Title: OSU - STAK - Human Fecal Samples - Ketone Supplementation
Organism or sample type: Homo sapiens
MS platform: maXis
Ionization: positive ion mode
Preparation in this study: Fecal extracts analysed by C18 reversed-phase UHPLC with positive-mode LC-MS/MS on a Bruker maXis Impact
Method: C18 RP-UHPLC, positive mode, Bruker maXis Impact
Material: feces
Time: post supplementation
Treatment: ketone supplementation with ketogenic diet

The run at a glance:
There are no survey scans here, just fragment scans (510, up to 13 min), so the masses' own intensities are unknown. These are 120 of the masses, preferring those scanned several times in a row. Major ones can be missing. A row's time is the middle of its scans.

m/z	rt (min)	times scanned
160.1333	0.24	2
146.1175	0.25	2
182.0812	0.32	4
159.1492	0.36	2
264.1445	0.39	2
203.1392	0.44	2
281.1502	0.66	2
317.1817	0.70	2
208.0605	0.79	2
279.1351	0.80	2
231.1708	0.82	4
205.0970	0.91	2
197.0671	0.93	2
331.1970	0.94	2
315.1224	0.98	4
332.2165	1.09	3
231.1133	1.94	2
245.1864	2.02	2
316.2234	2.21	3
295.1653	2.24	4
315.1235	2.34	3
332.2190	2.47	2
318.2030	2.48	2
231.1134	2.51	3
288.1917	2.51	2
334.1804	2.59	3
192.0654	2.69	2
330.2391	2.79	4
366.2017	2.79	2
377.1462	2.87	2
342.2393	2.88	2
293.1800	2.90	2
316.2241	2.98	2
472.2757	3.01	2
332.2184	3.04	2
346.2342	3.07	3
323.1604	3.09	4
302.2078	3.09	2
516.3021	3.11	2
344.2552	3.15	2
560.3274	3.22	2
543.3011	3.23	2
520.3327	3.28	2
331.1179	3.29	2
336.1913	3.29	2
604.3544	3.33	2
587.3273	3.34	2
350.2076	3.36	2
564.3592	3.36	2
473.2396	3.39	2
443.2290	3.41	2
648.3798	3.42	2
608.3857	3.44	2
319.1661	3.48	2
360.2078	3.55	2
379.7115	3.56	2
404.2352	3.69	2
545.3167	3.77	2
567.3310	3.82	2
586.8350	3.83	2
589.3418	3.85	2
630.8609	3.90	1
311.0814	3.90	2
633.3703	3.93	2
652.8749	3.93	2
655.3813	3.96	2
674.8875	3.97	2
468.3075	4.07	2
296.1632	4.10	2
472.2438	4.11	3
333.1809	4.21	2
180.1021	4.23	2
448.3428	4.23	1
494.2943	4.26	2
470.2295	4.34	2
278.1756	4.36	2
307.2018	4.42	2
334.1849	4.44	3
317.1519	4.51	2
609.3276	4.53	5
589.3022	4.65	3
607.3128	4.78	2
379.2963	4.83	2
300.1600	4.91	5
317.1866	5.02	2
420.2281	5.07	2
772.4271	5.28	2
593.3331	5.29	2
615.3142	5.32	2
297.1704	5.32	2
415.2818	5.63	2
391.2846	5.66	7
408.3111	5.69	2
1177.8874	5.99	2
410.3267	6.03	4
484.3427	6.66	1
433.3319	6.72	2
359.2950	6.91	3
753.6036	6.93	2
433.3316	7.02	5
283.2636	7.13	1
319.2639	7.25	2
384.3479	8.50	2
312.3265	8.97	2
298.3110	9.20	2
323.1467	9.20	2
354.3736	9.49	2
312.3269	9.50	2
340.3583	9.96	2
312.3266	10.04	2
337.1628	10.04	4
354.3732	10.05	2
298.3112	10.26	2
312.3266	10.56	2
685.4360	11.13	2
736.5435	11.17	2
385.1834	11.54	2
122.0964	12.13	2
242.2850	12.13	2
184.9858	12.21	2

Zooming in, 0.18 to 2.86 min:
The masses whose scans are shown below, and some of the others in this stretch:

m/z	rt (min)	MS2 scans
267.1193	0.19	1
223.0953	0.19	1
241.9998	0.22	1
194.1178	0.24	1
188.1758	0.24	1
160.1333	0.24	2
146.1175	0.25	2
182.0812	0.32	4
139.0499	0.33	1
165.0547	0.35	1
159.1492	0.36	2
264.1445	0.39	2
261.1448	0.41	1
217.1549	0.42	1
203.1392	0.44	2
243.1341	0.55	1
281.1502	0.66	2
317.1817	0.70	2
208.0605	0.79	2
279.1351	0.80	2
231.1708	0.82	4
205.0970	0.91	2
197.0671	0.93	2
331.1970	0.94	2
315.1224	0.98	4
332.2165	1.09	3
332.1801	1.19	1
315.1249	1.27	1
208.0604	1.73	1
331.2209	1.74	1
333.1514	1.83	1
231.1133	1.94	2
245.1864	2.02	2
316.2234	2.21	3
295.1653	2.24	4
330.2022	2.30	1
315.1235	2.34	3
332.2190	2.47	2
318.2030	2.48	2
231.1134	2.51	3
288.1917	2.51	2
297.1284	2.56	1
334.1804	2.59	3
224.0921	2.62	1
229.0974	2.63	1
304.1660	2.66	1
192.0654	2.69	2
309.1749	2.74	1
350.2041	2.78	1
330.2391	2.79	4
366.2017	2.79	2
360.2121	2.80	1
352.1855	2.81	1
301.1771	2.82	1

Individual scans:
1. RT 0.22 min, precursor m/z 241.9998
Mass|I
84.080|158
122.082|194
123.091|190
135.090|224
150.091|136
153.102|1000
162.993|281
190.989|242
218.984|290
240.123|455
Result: Reads as inorganic or metal-containing ion. This scan alone may not settle the call. (p = 0.78)

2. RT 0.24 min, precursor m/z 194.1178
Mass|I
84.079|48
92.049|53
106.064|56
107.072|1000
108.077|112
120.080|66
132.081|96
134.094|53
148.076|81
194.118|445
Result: Likely formula C11H15NO2 ([M+H]+, ion C11H16NO2+). (p = 0.89).
Annotated peaks: 92.049 = C6H6N+ | 107.072 = C7H9N+• | 120.080 = C8H10N+ | 132.081 = C9H10N+ | 148.076 = C9H10NO+ | 194.118 = precursor

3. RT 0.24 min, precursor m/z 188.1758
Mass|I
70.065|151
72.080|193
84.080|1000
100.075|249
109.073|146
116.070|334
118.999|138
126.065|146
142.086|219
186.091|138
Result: Likely formula C9H21N3O ([M+H]+, ion C9H22N3O+).

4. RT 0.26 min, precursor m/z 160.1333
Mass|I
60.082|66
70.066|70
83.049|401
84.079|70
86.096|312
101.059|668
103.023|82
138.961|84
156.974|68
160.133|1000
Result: The ion is C8H18NO2+. This scan alone may not settle the call. (p = 0.98).
Annotated peaks: 70.066 = C4H8N+ | 83.049 = C5H7O+ | 86.096 = C5H12N+ | 101.059 = C5H9O2+ | 160.133 = precursor

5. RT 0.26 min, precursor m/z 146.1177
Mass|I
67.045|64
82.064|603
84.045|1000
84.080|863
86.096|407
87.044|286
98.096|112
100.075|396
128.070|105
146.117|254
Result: The ion is C7H16NO2+. (p = 0.99).
Annotated peaks: 82.064 = C5H8N+ | 84.045 = C4H6NO+ | 84.080 = C5H10N+ | 86.096 = C5H12N+ | 87.044 = C4H7O2+ | 98.096 = C6H12N+ | 100.075 = C5H10NO+ | 146.117 = precursor

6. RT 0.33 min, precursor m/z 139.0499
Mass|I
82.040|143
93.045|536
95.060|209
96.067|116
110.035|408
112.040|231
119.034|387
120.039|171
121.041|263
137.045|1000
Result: [M+H]+ of C6H6N2O2, probably Urocanic acid, O=C(O)C=Cc1cnc[nH]1.

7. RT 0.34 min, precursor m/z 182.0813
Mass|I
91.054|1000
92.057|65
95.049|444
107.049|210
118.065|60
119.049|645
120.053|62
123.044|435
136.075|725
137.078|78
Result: Putatively Tyrosine (C9H11NO3, [M+H]+): NC(Cc1ccc(O)cc1)C(=O)O. Compound class: Organic acids and derivatives > Carboxylic acids and derivatives.
Annotated peaks: 91.054 = C7H7+ benzyl/tropylium | 95.049 = C6H7O+ | 107.049 = C7H7O+ hydroxybenzyl | 118.065 = C8H8N+ | 119.049 = C8H7O+ | 123.044 = C7H7O2+ | 136.075 = C8H10NO+ tyrosine immonium

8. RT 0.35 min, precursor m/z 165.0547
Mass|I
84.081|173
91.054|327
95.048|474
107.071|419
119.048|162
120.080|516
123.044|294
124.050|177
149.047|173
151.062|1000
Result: Elutes with scan 7, and together they fit one molecule, C9H11NO3, as [M+H]+ there and [M+H-NH3]+ here. Going by this scan only: Precursor loses C2H2O to 123.044, CH2O2 to 119.048, C2H2O3 to 91.054. Small ions: 91.054 C7H7+.

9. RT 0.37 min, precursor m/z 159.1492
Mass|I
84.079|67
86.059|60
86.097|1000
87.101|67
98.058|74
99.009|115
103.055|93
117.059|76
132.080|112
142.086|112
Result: C3:0 Cadaverine, CCC(=O)NCCCCCN; C8H18N2O, [M+H]+. No standard was run. (p = 0.91). Class: Carboxylic acids and derivatives. This scan alone may not settle the call.
Candidates for C8H18N2O [M+H]+, with the chance of each: C3:0 Cadaverine, CCC(=O)NCCCCCN (91%) | other (9%)
Annotated peaks: 86.059 = C4H8NO+ | 86.097 = C5H12N+

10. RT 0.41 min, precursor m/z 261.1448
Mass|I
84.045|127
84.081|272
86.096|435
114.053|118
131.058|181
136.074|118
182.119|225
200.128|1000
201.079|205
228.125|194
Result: Likely formula C11H20N2O5 ([M+H]+, ion C11H21N2O5+). (p = 0.93).
Annotated peaks: 84.045 = C4H6NO+ | 84.081 = C5H10N+ | 86.096 = C5H12N+ | 200.128 = C10H18NO3+

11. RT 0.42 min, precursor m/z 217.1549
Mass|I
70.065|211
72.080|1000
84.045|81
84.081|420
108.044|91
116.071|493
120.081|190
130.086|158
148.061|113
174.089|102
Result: Likely formula C10H20N2O3 ([M+H]+, ion C10H21N2O3+). (p = 0.92). Class: Carboxylic acids and derivatives.
Annotated peaks: 70.065 = C4H8N+ | 72.080 = C4H10N+ | 84.081 = C5H10N+ | 108.044 = C6H6NO+ | 116.071 = C5H10NO2+ | 120.081 = C8H10N+ | 130.086 = C6H12NO2+

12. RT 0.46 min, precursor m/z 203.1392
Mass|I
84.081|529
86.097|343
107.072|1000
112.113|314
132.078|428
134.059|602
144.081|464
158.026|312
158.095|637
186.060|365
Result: Tentative composition C9H19N2O3+.

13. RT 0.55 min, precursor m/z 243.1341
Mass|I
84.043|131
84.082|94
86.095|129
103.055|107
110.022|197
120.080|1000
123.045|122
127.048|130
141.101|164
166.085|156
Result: The ion is C11H19N2O4+. (p = 0.99). Class: Carboxylic acids and derivatives.
Annotated peaks: 84.043 = C4H6NO+ | 84.082 = C5H10N+ | 86.095 = C5H12N+ | 103.055 = C8H7+ | 120.080 = C8H10N+ | 141.101 = C7H13N2O+ | 166.085 = C9H12NO2+

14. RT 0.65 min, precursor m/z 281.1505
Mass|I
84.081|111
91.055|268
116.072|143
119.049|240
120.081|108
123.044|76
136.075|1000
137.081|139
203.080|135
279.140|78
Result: Tentatively Tyrosyl-Valine, CC(C)C(NC(=O)C(N)Cc1ccc(O)cc1)C(=O)O or a related isomer (C14H20N2O4, [M+H]+). (p = 0.51). Class: Carboxylic acids and derivatives.
Annotated peaks: 84.081 = C5H10N+ | 91.055 = C7H7+ | 119.049 = C8H7O+ | 120.081 = C8H10N+ | 123.044 = C7H7O2+ | 136.075 = C8H10NO+ | 203.080 = C11H11N2O2+

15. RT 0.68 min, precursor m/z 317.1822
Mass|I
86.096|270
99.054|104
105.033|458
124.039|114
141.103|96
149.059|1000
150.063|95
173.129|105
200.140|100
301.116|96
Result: Small ions: 141.103 C7H13N2O+, 99.054 C4H7N2O+, 86.096 C5H12N+.

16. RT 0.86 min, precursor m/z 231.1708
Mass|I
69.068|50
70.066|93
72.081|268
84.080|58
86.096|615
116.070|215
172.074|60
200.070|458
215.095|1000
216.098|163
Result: The ion is C11H23N2O3+. This scan alone may not settle the call.

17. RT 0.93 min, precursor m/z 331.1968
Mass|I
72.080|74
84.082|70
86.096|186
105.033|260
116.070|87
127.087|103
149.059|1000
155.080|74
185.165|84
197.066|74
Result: Tentative composition C14H27N4O5+. (p = 0.67).
Candidates for C14H26N4O5 [M+H]+, with the chance of each: Asn-Val-Val, CC(C)C(NC(=O)C(NC(=O)C(N)CC(N)=O)C(C)C)C(=O)O (21%) | other (79%)
Annotated peaks: 72.080 = C4H10N+ | 84.082 = C5H10N+ | 86.096 = C5H12N+ | 105.033 = C7H5O+ | 116.070 = C5H10NO2+ | 149.059 = C9H9O2+ | 185.165 = C10H21N2O+

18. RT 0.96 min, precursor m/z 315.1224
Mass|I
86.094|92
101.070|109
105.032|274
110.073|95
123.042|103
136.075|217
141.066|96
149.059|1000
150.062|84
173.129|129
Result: [M+H]+ of C18H18O5, probably Diethylene glycol dibenzoate, O=C(OCCOCCOC(=O)c1ccccc1)c1ccccc1. (p = 0.75).
Candidates for C18H18O5 [M+H]+, with the chance of each: Diethylene glycol dibenzoate, O=C(OCCOCCOC(=O)c1ccccc1)c1ccccc1 (75%) | other (25%)
Annotated peaks: 105.032 = C7H5O+ benzoyl | 149.059 = C9H9O2+

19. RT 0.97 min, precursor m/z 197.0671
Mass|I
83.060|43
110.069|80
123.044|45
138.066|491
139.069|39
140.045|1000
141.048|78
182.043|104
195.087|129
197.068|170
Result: Likely formula C7H8N4O3 ([M+H]+, ion C7H9N4O3+). (p = 0.98). Class: Imidazopyrimidines.
Candidates for C7H8N4O3 [M+H]+, with the chance of each: 1-hydroxy-3,7-dimethylpurine-2,6-dione, Cn1cnc2c1c(=O)n(O)c(=O)n2C (21%) | 1,7-dimethyluric acid, Cn1c(=O)[nH]c2[nH]c(=O)n(C)c2c1=O (20%) | other (59%)
Annotated peaks: 83.060 = C4H7N2+ | 138.066 = C6H8N3O+ | 140.045 = C5H6N3O2+ | 182.043 = C6H6N4O3+• | 197.068 = precursor

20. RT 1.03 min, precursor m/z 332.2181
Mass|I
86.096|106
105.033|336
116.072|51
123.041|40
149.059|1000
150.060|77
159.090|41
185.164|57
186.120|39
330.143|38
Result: Tentative composition C15H30N3O5+. (p = 0.54).
Annotated peaks: 86.096 = C5H12N+ | 105.033 = C7H5O+ | 149.059 = C9H9O2+ | 185.164 = C10H21N2O+

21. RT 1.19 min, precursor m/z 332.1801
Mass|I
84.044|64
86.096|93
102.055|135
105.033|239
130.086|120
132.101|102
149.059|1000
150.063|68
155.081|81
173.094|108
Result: Likely formula C14H25N3O6 ([M+H]+, ion C14H26N3O6+). (p = 0.88).
Annotated peaks: 84.044 = C4H6NO+ | 86.096 = C5H12N+ | 102.055 = C4H8NO2+ | 105.033 = C7H5O+ | 130.086 = C6H12NO2+ | 132.101 = C6H14NO2+ | 149.059 = C9H9O2+ | 155.081 = C7H11N2O2+ | 173.094 = C10H11N3+•

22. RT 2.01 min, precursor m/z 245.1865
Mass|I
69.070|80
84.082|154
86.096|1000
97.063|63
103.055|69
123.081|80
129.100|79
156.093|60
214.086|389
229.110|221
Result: Likely formula C12H24N2O3 ([M+H]+, ion C12H25N2O3+). (p = 0.95).
Annotated peaks: 69.070 = C5H9+ | 84.082 = C5H10N+ | 86.096 = C5H12N+ | 123.081 = C8H11O+

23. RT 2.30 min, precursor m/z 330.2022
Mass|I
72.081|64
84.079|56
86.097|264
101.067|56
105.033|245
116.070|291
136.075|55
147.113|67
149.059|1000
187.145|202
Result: Tentative composition C15H28N3O5+. This spectrum alone may not be enough to confirm it. (p = 0.72).
Annotated peaks: 72.081 = C4H10N+ | 86.097 = C5H12N+ | 105.033 = C7H5O+ | 116.070 = C5H10NO2+ | 136.075 = C8H10NO+ | 147.113 = C6H15N2O2+ | 149.059 = C9H9O2+ | 187.145 = C9H19N2O2+

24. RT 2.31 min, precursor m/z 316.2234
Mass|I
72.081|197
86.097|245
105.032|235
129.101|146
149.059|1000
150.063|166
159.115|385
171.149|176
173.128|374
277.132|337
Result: Tentative composition C15H30N3O4+. This spectrum alone may not be enough to confirm it. (p = 0.57).
Annotated peaks: 72.081 = C4H10N+ | 86.097 = C5H12N+ | 105.032 = C5H3N3+• | 129.101 = C6H13N2O+ | 149.059 = C9H9O2+ | 171.149 = C9H19N2O+ | 173.128 = C8H17N2O2+

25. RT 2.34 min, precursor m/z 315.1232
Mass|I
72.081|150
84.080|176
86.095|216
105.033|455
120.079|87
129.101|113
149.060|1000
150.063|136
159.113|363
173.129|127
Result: Small ions: 86.095 C5H12N+, 84.080 C5H10N+, 72.081 C4H10N+.

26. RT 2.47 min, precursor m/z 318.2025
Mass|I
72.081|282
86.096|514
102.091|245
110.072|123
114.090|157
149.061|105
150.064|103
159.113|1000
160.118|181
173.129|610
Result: Likely formula C14H27N3O5 ([M+H]+, ion C14H28N3O5+). (p = 0.94).
Candidates for C14H27N3O5 [M+H]+, with the chance of each: Ser-Val-Leu, CC(C)CC(NC(=O)C(NC(=O)C(N)CO)C(C)C)C(=O)O (13%) | Ser-Val-Ile, CCC(C)C(NC(=O)C(NC(=O)C(N)CO)C(C)C)C(=O)O (7%) | other (80%)
Annotated peaks: 72.081 = C4H10N+ | 86.096 = C5H12N+ | 102.091 = C5H12NO+ | 114.090 = C6H12NO+ | 159.113 = C7H15N2O2+ | 173.129 = C8H17N2O2+

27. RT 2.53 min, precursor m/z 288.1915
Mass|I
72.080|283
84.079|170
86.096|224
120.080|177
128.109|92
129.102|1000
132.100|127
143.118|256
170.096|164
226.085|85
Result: Likely formula C13H25N3O4 ([M+H]+, ion C13H26N3O4+). (p = 0.89).
Annotated peaks: 72.080 = C4H10N+ | 86.096 = C5H12N+ | 120.080 = C8H10N+ | 129.102 = C6H13N2O+ | 143.118 = C7H15N2O+ | 170.096 = C12H12N+

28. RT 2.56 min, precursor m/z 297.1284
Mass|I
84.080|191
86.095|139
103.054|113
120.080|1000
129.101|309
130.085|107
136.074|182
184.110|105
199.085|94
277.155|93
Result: Likely formula C14H20N2O3S ([M+H]+, ion C14H21N2O3S+). This scan alone may not settle the call. (p = 0.85).
Annotated peaks: 84.080 = C5H10N+ | 86.095 = C5H12N+ | 103.054 = C8H7+ | 120.080 = C8H10N+

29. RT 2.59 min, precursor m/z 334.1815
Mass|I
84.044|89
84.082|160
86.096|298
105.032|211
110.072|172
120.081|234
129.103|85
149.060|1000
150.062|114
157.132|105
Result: Ion C22H24NO2+; neutral C22H23NO2, RDBE 12; structure open.
Annotated peaks: 84.044 = C4H6NO+ | 84.082 = C5H10N+ | 86.096 = C5H12N+ | 105.032 = C7H5O+ | 120.081 = C8H10N+ | 149.060 = C9H9O2+

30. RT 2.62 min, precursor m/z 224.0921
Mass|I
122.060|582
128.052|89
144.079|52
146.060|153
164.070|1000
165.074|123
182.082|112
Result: Tentative composition C11H14NO4+. This spectrum alone may not be enough to confirm it. (p = 0.62).
Annotated peaks: 122.060 = C7H8NO+ | 146.060 = C9H8NO+ | 164.070 = C9H10NO2+ | 182.082 = C9H12NO3+

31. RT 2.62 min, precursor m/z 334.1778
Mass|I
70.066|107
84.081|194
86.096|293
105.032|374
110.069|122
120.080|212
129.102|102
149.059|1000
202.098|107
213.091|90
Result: Tentative composition C17H24N3O4+. This spectrum alone may not be enough to confirm it. (p = 0.67).
Candidates for C17H23N3O4 [M+H]+, with the chance of each: Ala-Pro-Phe, CC(N)C(=O)N1CCCC1C(=O)NC(Cc1ccccc1)C(=O)O (39%) | other (61%)
Annotated peaks: 70.066 = C4H8N+ | 84.081 = C5H10N+ | 86.096 = C5H12N+ | 105.032 = C7H5O+ | 120.080 = C8H10N+ | 129.102 = C6H13N2O+ | 149.059 = C9H9O2+ | 202.098 = C11H12N3O+ | 213.091 = C14H13O2+

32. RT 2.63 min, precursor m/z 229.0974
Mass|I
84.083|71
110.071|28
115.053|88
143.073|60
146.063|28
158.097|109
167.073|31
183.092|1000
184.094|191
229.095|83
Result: Tentatively CC1=NC(C(=O)O)Cc2c1[nH]c1ccccc21 (C13H12N2O2, [M+H]+). (p = 0.69).
Candidates for C13H12N2O2 [M+H]+, with the chance of each: CC1=NC(C(=O)O)Cc2c1[nH]c1ccccc21 (69%) | other (31%)
Annotated peaks: 115.053 = C9H7+ | 158.097 = C11H12N+ | 183.092 = C12H11N2+ | 229.095 = precursor

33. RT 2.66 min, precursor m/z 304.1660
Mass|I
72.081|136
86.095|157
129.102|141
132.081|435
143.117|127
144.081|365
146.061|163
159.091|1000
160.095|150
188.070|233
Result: Likely tryptophylvaline, CC(C)C(NC(=O)C(N)Cc1c[nH]c2ccccc12)C(=O)O or a close isomer (C16H21N3O3, [M+H]+). (p = 0.70). Class: Carboxylic acids and derivatives.
Annotated peaks: 72.081 = C4H10N+ | 86.095 = C5H12N+ | 129.102 = C6H13N2O+ | 132.081 = C9H10N+ | 143.117 = C7H15N2O+ | 144.081 = C10H10N+ | 159.091 = C10H11N2+ | 188.070 = C11H10NO2+

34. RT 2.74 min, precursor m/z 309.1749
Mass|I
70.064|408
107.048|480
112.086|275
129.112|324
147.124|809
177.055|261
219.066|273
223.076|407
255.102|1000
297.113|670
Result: Reads as metal adduct ion. (p = 0.55)

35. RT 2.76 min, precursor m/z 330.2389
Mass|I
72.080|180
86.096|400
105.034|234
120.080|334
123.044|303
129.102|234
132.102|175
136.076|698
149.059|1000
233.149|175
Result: Tentative composition C16H32N3O4+. (p = 0.69).
Annotated peaks: 72.080 = C4H10N+ | 86.096 = C5H12N+ | 105.034 = C7H5O+ | 120.080 = C8H10N+ | 123.044 = C7H7O2+ | 129.102 = C6H13N2O+ | 132.102 = C6H14NO2+ | 136.076 = C8H10NO+ | 149.059 = C9H9O2+ | 233.149 = C10H21N2O4+

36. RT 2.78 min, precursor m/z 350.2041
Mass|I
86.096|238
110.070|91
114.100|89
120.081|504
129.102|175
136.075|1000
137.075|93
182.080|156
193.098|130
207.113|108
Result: Tentatively Ile-Pro-Val, CCC(C)C(N)C(=O)N1CCCC1C(=O)NC(C(=O)O)C(C)C or a related isomer (C16H29N3O4, [M+Na]+). Another ion of the same compound would help confirm this. (p = 0.51).
Annotated peaks: 86.096 = C5H12N+ | 120.081 = C8H10N+ | 129.102 = C6H13N2O+ | 136.075 = C8H10NO+ | 182.080 = C9H12NO3+

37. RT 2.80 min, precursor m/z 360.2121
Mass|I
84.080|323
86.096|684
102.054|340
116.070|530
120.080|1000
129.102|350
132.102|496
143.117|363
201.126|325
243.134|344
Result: Likely formula C16H29N3O6 ([M+H]+, ion C16H30N3O6+). (p = 0.77).
Annotated peaks: 84.080 = C5H10N+ | 86.096 = C5H12N+ | 102.054 = C4H8NO2+ | 116.070 = C5H10NO2+ | 120.080 = C8H10N+ | 129.102 = C6H13N2O+ | 132.102 = C6H14NO2+ | 143.117 = C7H15N2O+ | 243.134 = C11H19N2O4+

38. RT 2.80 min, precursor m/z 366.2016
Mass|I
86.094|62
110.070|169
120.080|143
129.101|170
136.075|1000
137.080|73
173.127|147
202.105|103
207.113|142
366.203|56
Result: Likely formula C18H27N3O5 ([M+H]+, ion C18H28N3O5+). (p = 0.94).
Candidates for C18H27N3O5 [M+H]+, with the chance of each: Ala-Tyr-Leu, CC(C)CC(NC(=O)C(Cc1ccc(O)cc1)NC(=O)C(C)N)C(=O)O (5%) | Ala-Tyr-Ile, CCC(C)C(NC(=O)C(Cc1ccc(O)cc1)NC(=O)C(C)N)C(=O)O (4%) | Tyr-Ala-Leu, CC(C)CC(NC(=O)C(C)NC(=O)C(N)Cc1ccc(O)cc1)C(=O)O (4%) | other (87%)
Annotated peaks: 120.080 = C8H10N+ | 136.075 = C8H10NO+ | 207.113 = C11H15N2O2+ | 366.203 = precursor

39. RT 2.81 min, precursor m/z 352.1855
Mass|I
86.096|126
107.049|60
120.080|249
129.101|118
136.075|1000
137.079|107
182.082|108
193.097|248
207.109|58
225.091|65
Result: Likely formula C17H25N3O5 ([M+H]+, ion C17H26N3O5+). (p = 0.94).
Candidates for C17H25N3O5 [M+H]+, with the chance of each: Gly-Tyr-Leu, CC(C)CC(NC(=O)C(Cc1ccc(O)cc1)NC(=O)CN)C(=O)O (7%) | Gly-Leu-Tyr, CC(C)CC(NC(=O)CN)C(=O)NC(Cc1ccc(O)cc1)C(=O)O (4%) | other (89%)
Annotated peaks: 86.096 = C5H12N+ | 107.049 = C7H7O+ | 120.080 = C8H10N+ | 136.075 = C8H10NO+ | 182.082 = C12H10N2+• | 193.097 = C10H13N2O2+ | 225.091 = C15H13O2+

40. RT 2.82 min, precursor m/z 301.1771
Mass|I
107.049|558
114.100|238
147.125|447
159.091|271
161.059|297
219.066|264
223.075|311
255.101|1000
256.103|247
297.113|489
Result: Small ions: 147.125 C5H15N4O+.

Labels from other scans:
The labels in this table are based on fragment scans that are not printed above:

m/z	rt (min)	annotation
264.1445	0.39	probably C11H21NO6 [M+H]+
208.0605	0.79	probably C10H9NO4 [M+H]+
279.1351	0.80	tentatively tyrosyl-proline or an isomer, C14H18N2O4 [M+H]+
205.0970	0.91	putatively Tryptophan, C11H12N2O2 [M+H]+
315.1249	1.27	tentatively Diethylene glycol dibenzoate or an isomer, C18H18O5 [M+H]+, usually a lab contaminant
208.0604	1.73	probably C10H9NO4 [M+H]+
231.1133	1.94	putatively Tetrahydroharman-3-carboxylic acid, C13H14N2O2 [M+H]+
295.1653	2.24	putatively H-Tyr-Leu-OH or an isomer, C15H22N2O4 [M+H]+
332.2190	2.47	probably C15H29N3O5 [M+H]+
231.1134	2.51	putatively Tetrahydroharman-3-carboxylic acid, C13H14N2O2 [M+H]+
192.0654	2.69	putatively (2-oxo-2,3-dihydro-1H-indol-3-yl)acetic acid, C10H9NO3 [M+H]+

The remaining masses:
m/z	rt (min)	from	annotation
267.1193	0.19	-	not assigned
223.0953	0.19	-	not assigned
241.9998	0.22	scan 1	probably an inorganic or metal-containing ion
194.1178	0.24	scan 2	probably C11H15NO2 [M+H]+
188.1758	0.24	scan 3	probably C9H21N3O [M+H]+
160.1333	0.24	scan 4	probably C8H18NO2+
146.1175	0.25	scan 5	C7H16NO2+
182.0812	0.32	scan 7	putatively Tyrosine, C9H11NO3 [M+H]+
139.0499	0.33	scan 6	likely Urocanic acid, C6H6N2O2 [M+H]+
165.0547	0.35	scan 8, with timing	probably [M+H-NH3]+ of the molecule that gives 182.0812 (putatively Tyrosine)
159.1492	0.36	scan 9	likely C3:0 Cadaverine, C8H18N2O [M+H]+
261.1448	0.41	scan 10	probably C11H20N2O5 [M+H]+
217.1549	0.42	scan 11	probably C10H20N2O3 [M+H]+
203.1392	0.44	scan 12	tentatively C9H19N2O3+
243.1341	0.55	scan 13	C11H19N2O4+
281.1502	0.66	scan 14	tentatively Tyrosyl-Valine or an isomer, C14H20N2O4 [M+H]+
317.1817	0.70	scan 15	not assigned
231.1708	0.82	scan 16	probably C11H23N2O3+
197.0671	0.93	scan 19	probably C7H8N4O3 [M+H]+
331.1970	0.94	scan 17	tentatively C14H27N4O5+
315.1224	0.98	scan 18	likely Diethylene glycol dibenzoate, C18H18O5 [M+H]+, usually a lab contaminant
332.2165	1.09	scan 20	tentatively C15H30N3O5+
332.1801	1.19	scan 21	probably C14H25N3O6 [M+H]+
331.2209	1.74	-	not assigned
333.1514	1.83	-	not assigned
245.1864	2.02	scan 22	probably C12H24N2O3 [M+H]+
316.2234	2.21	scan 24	tentatively C15H30N3O4+
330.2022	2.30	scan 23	tentatively C15H28N3O5+
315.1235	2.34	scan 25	not assigned
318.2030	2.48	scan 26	probably C14H27N3O5 [M+H]+
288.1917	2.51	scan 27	probably C13H25N3O4 [M+H]+
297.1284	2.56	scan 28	probably C14H20N2O3S [M+H]+
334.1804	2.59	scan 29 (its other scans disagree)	C22H24NO2+
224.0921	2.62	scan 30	tentatively C11H14NO4+
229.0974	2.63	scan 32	tentatively CC1=NC(C(=O)O)Cc2c1[nH]c1ccccc21, C13H12N2O2 [M+H]+
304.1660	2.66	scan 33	likely tryptophylvaline or an isomer, C16H21N3O3 [M+H]+
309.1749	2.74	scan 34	probably a metal adduct ion
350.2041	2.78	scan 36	tentatively Ile-Pro-Val or an isomer, C16H29N3O4 [M+Na]+
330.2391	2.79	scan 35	tentatively C16H32N3O4+
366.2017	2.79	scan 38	probably C18H27N3O5 [M+H]+
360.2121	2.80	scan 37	probably C16H29N3O6 [M+H]+
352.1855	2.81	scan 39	probably C17H25N3O5 [M+H]+
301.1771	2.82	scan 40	not assigned

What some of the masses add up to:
- At 0.32 min, 2 masses probably come from one molecule, putatively Tyrosine (C9H11NO3): 182.0812 [M+H]+ and 165.0547 [M+H-NH3]+.